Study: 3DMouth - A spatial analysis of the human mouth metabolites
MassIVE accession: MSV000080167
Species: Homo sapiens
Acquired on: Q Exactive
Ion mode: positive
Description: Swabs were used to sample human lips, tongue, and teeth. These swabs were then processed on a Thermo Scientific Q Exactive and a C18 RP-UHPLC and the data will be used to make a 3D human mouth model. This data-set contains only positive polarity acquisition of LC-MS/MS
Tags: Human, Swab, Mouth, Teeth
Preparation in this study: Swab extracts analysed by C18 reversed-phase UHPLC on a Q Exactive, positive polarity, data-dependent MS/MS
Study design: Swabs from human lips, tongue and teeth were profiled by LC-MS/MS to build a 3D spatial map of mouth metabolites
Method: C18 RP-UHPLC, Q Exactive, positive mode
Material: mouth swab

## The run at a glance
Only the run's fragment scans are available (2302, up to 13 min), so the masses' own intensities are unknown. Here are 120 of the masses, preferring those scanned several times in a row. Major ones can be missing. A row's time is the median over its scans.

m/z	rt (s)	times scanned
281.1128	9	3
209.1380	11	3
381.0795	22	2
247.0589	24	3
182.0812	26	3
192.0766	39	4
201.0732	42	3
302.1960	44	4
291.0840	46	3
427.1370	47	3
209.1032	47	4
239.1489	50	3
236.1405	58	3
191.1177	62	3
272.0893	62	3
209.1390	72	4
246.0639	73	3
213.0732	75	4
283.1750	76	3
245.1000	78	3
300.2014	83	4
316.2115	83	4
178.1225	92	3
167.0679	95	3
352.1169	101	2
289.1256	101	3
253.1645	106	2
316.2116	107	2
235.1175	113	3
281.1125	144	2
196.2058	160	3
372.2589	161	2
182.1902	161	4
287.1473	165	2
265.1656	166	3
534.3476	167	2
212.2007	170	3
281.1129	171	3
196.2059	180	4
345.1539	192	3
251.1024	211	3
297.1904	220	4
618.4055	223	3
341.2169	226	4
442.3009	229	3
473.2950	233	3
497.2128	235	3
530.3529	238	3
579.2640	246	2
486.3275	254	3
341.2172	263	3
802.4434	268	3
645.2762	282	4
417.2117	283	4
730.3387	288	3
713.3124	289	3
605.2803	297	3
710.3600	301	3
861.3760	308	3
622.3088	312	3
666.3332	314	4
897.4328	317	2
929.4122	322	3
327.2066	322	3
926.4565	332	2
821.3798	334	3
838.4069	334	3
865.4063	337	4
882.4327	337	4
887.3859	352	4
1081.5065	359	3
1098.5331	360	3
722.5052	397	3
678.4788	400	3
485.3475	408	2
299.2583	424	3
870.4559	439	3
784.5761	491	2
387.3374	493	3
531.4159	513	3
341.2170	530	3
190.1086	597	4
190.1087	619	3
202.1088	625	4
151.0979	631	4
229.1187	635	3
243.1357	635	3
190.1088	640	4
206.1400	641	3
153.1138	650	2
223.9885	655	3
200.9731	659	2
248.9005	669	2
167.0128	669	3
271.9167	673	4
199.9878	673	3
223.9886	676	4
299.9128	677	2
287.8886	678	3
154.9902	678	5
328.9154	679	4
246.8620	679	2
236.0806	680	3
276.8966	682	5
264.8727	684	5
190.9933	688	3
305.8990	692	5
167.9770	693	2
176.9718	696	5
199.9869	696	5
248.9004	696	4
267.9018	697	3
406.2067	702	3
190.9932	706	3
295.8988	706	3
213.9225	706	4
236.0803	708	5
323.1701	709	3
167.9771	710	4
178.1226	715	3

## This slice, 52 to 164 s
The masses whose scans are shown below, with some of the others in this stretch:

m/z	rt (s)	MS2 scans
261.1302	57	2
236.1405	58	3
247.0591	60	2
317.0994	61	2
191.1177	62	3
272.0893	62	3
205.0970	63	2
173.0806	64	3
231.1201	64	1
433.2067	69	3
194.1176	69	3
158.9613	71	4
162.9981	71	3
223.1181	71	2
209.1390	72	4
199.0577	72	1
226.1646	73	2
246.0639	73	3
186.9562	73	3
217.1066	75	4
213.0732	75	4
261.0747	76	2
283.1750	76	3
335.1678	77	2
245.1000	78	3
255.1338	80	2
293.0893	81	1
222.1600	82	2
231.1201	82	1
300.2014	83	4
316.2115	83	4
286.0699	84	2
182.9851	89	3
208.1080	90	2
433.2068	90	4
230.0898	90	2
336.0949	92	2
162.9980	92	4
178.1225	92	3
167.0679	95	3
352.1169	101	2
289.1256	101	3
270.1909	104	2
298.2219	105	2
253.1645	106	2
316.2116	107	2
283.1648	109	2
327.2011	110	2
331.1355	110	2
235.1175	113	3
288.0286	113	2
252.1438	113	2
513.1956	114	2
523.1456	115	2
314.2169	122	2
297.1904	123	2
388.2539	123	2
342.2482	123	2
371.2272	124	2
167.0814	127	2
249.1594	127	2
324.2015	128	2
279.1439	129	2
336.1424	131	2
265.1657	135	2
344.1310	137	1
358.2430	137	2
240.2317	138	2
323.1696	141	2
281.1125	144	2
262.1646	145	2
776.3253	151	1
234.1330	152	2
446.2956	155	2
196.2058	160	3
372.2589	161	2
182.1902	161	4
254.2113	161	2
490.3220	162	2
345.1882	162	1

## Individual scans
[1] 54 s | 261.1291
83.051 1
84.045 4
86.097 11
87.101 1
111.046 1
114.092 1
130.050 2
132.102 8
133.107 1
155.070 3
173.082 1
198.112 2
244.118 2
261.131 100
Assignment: Low-mass fragments fit 86.097 C5H12N+, 84.045 C4H6NO+.

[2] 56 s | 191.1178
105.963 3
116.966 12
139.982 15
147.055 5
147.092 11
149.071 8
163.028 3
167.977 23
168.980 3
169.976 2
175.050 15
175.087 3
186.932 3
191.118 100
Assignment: Best ion formula, uncertain: C11H15N2O+. This scan alone may not settle the call.

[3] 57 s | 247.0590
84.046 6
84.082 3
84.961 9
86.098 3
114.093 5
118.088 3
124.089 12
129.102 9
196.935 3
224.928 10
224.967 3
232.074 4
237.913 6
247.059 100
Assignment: Best ion formula, uncertain: C9H12KN4O2+. Another ion of the same compound would help confirm this.

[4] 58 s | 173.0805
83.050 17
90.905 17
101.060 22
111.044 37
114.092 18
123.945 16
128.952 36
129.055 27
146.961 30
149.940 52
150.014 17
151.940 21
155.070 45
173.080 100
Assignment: Best ion formula, uncertain: C8H13O4+.

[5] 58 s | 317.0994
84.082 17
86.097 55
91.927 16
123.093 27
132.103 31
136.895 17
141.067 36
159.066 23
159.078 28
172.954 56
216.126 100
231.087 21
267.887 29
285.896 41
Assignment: Losses from the precursor: C6H8O6 to 141.067. Low-mass fragments fit 132.103 C6H14NO2+, 86.097 C5H12N+.

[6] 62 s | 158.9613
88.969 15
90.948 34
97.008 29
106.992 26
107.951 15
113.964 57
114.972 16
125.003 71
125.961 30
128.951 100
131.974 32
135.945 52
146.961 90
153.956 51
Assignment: Reads as salt cluster ion. Estimated probability 0.80.

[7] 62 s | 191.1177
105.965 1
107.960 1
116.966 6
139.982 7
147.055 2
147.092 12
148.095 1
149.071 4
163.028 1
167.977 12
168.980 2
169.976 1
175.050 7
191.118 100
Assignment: Best ion formula, uncertain: C11H15N2O+. This scan alone may not settle the call.

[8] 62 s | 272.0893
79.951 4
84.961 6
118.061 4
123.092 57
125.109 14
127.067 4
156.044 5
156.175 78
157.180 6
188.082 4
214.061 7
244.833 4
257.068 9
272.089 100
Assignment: Low-mass fragments fit 123.092 C7H11N2+.

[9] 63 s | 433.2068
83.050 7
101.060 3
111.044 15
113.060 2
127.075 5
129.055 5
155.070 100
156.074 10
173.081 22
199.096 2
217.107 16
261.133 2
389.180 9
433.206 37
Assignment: Tentatively 1,4,7,14,17,20-hexaoxacyclohexacosane-8,13,21,26-tetrone, O=C1CCCCC(=O)OCCOCCOC(=O)CCCCC(=O)OCCOCCO1 (C20H32O10, [M+H]+). Estimated probability 0.67. Likely class: Carboxylic acids and derivatives.
Peaks: 83.050 C5H7O+ | 111.044 C6H7O2+ | 127.075 C7H11O2+ | 129.055 C6H9O3+ | 173.081 C8H13O4+ | 217.107 C10H17O5+ | 389.180 C18H29O9+ (loss of C2H4O) | 433.206 precursor
Ranked candidates for C20H32O10 [M+H]+: 1,4,7,14,17,20-hexaoxacyclohexacosane-8,13,21,26-tetrone, O=C1CCCCC(=O)OCCOCCOC(=O)CCCCC(=O)OCCOCCO1, p=0.67 | not listed, p=0.33

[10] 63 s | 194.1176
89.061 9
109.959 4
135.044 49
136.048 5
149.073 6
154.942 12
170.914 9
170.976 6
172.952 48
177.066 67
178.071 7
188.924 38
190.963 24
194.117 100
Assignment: The ion is C11H16NO2+. Much of the strong signal is not assigned to this ion.

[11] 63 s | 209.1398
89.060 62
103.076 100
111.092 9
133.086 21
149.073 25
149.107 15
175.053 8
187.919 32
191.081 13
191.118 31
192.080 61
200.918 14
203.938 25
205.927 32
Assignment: Likely COCCOCCOCCOCCO (C9H20O5, [M+H]+). Much of the strong signal is not assigned to this ion.

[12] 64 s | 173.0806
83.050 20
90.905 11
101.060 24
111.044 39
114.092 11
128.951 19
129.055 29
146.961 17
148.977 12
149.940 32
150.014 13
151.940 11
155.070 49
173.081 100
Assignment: Best ion formula, uncertain: C8H13O4+. May be an in-source fragment.

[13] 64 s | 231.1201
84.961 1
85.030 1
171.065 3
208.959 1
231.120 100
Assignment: Best ion formula, uncertain: C9H20NaO5+. This scan alone may not settle the call.

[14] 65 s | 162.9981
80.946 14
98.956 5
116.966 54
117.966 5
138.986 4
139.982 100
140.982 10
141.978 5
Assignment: Reads as inorganic or metal-containing ion. Estimated probability 0.80.

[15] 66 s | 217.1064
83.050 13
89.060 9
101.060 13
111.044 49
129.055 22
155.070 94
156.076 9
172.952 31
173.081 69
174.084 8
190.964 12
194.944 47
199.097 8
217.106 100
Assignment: Formula candidates: C10H17O5+, score 0.86. Top candidate: [M+H]+ of C10H16O5. Under C10H17O5+: fragment formulas: 199.097 C10H15O4+, 173.081 C8H13O4+, 129.055 C6H9O3+, 111.044 C6H7O2+, 101.060 C5H9O2+, 89.060 C4H9O2+, 83.050 C5H7O+.

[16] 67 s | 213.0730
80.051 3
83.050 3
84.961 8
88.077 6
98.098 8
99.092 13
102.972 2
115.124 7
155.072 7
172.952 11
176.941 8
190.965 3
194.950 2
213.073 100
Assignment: Best ion formula, uncertain: C8H14NaO5+. This scan alone may not settle the call.

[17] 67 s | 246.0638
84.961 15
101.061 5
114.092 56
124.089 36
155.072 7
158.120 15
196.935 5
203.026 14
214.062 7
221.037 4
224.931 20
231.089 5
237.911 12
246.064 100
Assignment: Unknown.

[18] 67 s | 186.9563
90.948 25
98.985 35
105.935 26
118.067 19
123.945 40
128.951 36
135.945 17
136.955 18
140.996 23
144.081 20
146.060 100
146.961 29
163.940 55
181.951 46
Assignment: Reads as inorganic or metal-containing ion. Estimated probability 0.80.

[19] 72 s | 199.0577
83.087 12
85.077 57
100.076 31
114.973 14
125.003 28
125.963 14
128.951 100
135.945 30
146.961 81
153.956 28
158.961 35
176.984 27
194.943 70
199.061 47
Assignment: Unknown.

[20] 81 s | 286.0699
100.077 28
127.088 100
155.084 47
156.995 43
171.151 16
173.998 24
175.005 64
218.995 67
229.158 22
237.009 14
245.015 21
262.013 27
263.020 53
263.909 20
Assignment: Reads as inorganic or metal-containing ion. This scan alone may not settle the call. Estimated probability 0.75.

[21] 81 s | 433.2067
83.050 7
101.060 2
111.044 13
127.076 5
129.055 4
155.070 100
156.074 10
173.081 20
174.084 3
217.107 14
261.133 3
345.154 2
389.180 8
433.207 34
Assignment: Tentatively 1,4,7,14,17,20-hexaoxacyclohexacosane-8,13,21,26-tetrone, O=C1CCCCC(=O)OCCOCCOC(=O)CCCCC(=O)OCCOCCO1 (C20H32O10, [M+H]+). Estimated probability 0.67.
Peaks: 83.050 C5H7O+ | 111.044 C6H7O2+ | 127.076 C7H11O2+ | 129.055 C6H9O3+ | 173.081 C8H13O4+ | 217.107 C10H17O5+ | 389.180 C18H29O9+ (loss of C2H4O) | 433.207 precursor
Ranked candidates for C20H32O10 [M+H]+: 1,4,7,14,17,20-hexaoxacyclohexacosane-8,13,21,26-tetrone, O=C1CCCCC(=O)OCCOCCOC(=O)CCCCC(=O)OCCOCCO1, p=0.67 | not listed, p=0.33

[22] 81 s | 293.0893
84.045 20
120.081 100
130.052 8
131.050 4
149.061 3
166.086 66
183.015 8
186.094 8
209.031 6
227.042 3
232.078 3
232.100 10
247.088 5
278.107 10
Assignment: Tentatively Cc1ccc(NC(=O)OCCOCCO)cc1N or a related isomer (C12H18N2O4, [M+K]+). Estimated probability 0.50. Likely class: Benzene and substituted derivatives. Another ion of the same compound would help confirm this.
Peaks: 84.045 C4H6NO+ | 120.081 C8H10N+ | 166.086 C9H12NO2+

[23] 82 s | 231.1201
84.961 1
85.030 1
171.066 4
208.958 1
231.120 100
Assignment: Best ion formula, uncertain: C9H20NaO5+. This scan alone may not settle the call.

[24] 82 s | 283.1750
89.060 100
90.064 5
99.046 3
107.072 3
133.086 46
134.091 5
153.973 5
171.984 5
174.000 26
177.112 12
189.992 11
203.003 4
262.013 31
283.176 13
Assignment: Tentatively Hexaethylene glycol, OCCOCCOCCOCCOCCOCCO (C12H26O7, [M+H]+). Estimated probability 0.69.
Peaks: 89.060 C4H9O2+ | 133.086 C6H13O3+ | 177.112 C8H17O4+ | 283.176 precursor
Ranked candidates for C12H26O7 [M+H]+: Hexaethylene glycol, OCCOCCOCCOCCOCCOCCO, p=0.69 | not listed, p=0.31

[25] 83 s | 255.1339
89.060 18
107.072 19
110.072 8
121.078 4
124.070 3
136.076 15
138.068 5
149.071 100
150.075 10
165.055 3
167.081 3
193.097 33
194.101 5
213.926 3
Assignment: Comes out with scan 22, and together they fit one molecule, C12H18N2O4, as [M+K]+ there and [M+H]+ here. Tentatively Cc1ccc(NC(=O)OCCOCCO)cc1N or a related isomer (C12H18N2O4, [M+H]+). Estimated probability 0.51.
Peaks: 89.060 C4H9O2+ | 136.076 C8H10NO+ | 149.071 C8H9N2O+ | 193.097 C10H13N2O2+ (loss of C2H6O2)
Ranked candidates for C12H18N2O4 [M+H]+: Cc1ccc(NC(=O)OCCOCCO)cc1N, p=0.39 | Cc1ccc(N)cc1NC(=O)OCCOCCO, p=0.21 | Cc1c(N)cccc1NC(=O)OCCOCCO, p=0.15 | not listed, p=0.25

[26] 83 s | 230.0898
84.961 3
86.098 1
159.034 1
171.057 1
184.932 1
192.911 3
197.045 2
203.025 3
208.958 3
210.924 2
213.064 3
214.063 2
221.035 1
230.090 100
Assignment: The ion is C10H13N3NaO2+. Another ion of the same compound would help confirm this.

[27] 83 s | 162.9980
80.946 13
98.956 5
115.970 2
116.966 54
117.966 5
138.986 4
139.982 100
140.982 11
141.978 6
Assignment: Reads as inorganic or metal-containing ion. Estimated probability 0.80.

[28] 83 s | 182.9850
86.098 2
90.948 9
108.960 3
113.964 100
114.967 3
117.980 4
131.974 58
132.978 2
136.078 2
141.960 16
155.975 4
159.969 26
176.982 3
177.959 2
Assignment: Reads as inorganic or metal-containing ion. Estimated probability 0.80.

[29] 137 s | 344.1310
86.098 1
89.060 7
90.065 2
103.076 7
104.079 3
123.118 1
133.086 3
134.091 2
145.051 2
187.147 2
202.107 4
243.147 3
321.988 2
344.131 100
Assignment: Low-mass fragments fit 89.060 C4H9O2+.

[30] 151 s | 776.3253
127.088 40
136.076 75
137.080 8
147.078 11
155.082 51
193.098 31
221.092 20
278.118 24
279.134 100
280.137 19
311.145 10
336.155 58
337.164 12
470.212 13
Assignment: Likely formula C38H45N7O11 ([M+H]+, ion C38H46N7O11+). Estimated probability 0.79.
Peaks: 136.076 C8H10NO+ | 193.098 C10H13N2O2+ | 221.092 C11H13N2O3+ | 278.118 C18H16NO2+ | 279.134 C14H19N2O4+ | 336.155 C16H22N3O5+
Ranked candidates for C38H45N7O11 [M+H]+: NCC(=O)NC(Cc1ccc(O)cc1)C(=O)NCC(=O)NC(Cc1ccc(O)cc1)C(=O)NCC(=O)N1CCCC1C(=O)NC(Cc1ccc(O)cc1)C(=O)O (in silico), p=0.08 | NC(Cc1ccc(O)cc1)C(=O)NCC(=O)NCC(=O)NC(Cc1ccc(O)cc1)C(=O)NCC(=O)N1CCCC1C(=O)NC(Cc1ccc(O)cc1)C(=O)O (in silico), p=0.06 | not listed, p=0.86

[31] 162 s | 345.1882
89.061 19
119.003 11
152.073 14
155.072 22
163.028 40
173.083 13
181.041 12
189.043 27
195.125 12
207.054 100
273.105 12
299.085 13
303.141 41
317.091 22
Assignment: No confident match or formula.

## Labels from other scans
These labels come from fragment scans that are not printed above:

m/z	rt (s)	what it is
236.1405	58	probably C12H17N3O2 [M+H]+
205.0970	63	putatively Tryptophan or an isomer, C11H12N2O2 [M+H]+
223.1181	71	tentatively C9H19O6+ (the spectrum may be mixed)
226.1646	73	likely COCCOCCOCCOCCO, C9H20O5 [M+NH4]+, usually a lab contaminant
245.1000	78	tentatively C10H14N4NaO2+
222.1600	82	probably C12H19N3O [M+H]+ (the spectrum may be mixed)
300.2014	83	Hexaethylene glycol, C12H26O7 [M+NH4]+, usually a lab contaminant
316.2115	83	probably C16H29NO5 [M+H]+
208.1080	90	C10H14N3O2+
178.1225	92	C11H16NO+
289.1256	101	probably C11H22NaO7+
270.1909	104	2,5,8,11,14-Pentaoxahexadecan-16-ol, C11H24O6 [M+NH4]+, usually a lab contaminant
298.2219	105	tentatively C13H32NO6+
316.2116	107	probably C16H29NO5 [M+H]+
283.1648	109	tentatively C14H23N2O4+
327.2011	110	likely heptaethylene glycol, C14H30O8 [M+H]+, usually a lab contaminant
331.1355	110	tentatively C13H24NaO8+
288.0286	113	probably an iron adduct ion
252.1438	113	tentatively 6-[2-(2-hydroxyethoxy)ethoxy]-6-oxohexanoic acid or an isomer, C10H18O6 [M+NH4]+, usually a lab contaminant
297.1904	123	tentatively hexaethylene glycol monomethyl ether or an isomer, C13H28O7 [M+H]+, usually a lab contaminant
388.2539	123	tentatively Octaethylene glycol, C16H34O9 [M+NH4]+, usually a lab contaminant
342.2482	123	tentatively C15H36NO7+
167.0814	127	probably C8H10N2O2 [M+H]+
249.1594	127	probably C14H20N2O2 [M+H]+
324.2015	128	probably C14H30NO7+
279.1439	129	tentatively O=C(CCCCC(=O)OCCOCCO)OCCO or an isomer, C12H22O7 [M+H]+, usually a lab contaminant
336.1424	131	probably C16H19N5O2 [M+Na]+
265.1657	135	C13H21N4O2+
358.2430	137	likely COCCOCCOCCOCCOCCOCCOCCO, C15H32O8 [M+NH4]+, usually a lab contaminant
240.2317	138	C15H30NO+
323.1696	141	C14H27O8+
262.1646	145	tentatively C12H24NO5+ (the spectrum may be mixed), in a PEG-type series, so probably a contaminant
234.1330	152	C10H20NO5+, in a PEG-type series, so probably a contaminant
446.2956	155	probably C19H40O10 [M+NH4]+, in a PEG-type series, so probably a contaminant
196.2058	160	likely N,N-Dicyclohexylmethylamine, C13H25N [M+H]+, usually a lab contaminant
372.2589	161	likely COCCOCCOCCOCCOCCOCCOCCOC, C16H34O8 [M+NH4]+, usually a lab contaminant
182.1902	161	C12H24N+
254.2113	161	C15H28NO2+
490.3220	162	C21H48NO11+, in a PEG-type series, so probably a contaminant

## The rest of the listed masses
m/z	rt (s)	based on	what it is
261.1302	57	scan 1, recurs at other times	not assigned (perhaps background, or a peak's tail)
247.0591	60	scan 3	tentatively C9H12KN4O2+
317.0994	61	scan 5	not assigned
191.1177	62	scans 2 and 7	tentatively C11H15N2O+
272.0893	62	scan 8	not assigned
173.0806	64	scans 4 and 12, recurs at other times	tentatively C8H13O4+ (perhaps background, or a peak's tail)
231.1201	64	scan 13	tentatively C9H20NaO5+
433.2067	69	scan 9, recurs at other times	tentatively 1,4,7,14,17,20-hexaoxacyclohexacosane-8,13,21,26-tetrone, C20H32O10 [M+H]+, usually a lab contaminant (perhaps background, or a peak's tail)
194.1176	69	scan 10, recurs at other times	probably C11H16NO2+ (the spectrum may be mixed) (perhaps background, or a peak's tail)
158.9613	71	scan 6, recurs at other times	probably a salt cluster ion (perhaps background, or a peak's tail)
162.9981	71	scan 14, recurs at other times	probably an inorganic or metal-containing ion (perhaps background, or a peak's tail)
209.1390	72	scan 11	likely COCCOCCOCCOCCO, C9H20O5 [M+H]+ (the spectrum may be mixed), usually a lab contaminant
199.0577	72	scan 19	not assigned
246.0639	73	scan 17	not assigned
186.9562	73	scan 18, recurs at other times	probably an inorganic or metal-containing ion (perhaps background, or a peak's tail)
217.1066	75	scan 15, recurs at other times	not assigned (perhaps background, or a peak's tail)
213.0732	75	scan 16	tentatively C8H14NaO5+
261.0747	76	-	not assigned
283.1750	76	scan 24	tentatively Hexaethylene glycol, C12H26O7 [M+H]+, usually a lab contaminant
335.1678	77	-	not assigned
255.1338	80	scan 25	tentatively Cc1ccc(NC(=O)OCCOCCO)cc1N or an isomer, C12H18N2O4 [M+H]+
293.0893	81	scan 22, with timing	probably [M+K]+ of the molecule that gives 255.1338 (tentatively Cc1ccc(NC(=O)OCCOCCO)cc1N or an isomer)
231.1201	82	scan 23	tentatively C9H20NaO5+
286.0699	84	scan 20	probably an inorganic or metal-containing ion
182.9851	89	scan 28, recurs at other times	probably an inorganic or metal-containing ion (perhaps background, or a peak's tail)
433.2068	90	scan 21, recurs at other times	tentatively 1,4,7,14,17,20-hexaoxacyclohexacosane-8,13,21,26-tetrone, C20H32O10 [M+H]+, usually a lab contaminant (perhaps background, or a peak's tail)
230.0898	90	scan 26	probably C10H13N3NaO2+
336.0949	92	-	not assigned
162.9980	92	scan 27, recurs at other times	probably an inorganic or metal-containing ion (perhaps background, or a peak's tail)
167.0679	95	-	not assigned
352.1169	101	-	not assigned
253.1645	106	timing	probably [M+H]+ of the molecule that gives 270.1909 (2,5,8,11,14-Pentaoxahexadecan-16-ol), usually a lab contaminant
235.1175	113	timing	probably [M+H]+ of the molecule that gives 252.1438 (C10H18O6), usually a lab contaminant
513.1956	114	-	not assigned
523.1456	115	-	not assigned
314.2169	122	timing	probably [M+NH4]+ of the molecule that gives 297.1904 (tentatively hexaethylene glycol monomethyl ether or an isomer), usually a lab contaminant
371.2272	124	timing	probably [M+H]+ of the molecule that gives 388.2539 (tentatively Octaethylene glycol), usually a lab contaminant
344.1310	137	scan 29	not assigned
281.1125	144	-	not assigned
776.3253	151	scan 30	probably C38H45N7O11 [M+H]+
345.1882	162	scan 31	not assigned

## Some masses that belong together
- At 80 s, 2 masses probably come from one molecule, tentatively Cc1ccc(NC(=O)OCCOCCO)cc1N or an isomer (C12H18N2O4): 255.1338 [M+H]+ and 293.0893 [M+K]+.
- At 104 s, 2 masses probably come from one molecule, 2,5,8,11,14-Pentaoxahexadecan-16-ol (C11H24O6), usually a lab contaminant: 270.1909 [M+NH4]+ and 253.1645 [M+H]+.
- At 113 s, 2 masses probably come from one molecule, tentatively 6-[2-(2-hydroxyethoxy)ethoxy]-6-oxohexanoic acid or an isomer (C10H18O6), usually a lab contaminant: 252.1438 [M+NH4]+ and 235.1175 [M+H]+.
- At 123 s, 2 masses probably come from one molecule, tentatively hexaethylene glycol monomethyl ether or an isomer (C13H28O7), usually a lab contaminant: 297.1904 [M+H]+ and 314.2169 [M+NH4]+.
- At 123 s, 2 masses probably come from one molecule, tentatively Octaethylene glycol (C16H34O9), usually a lab contaminant: 388.2539 [M+NH4]+ and 371.2272 [M+H]+.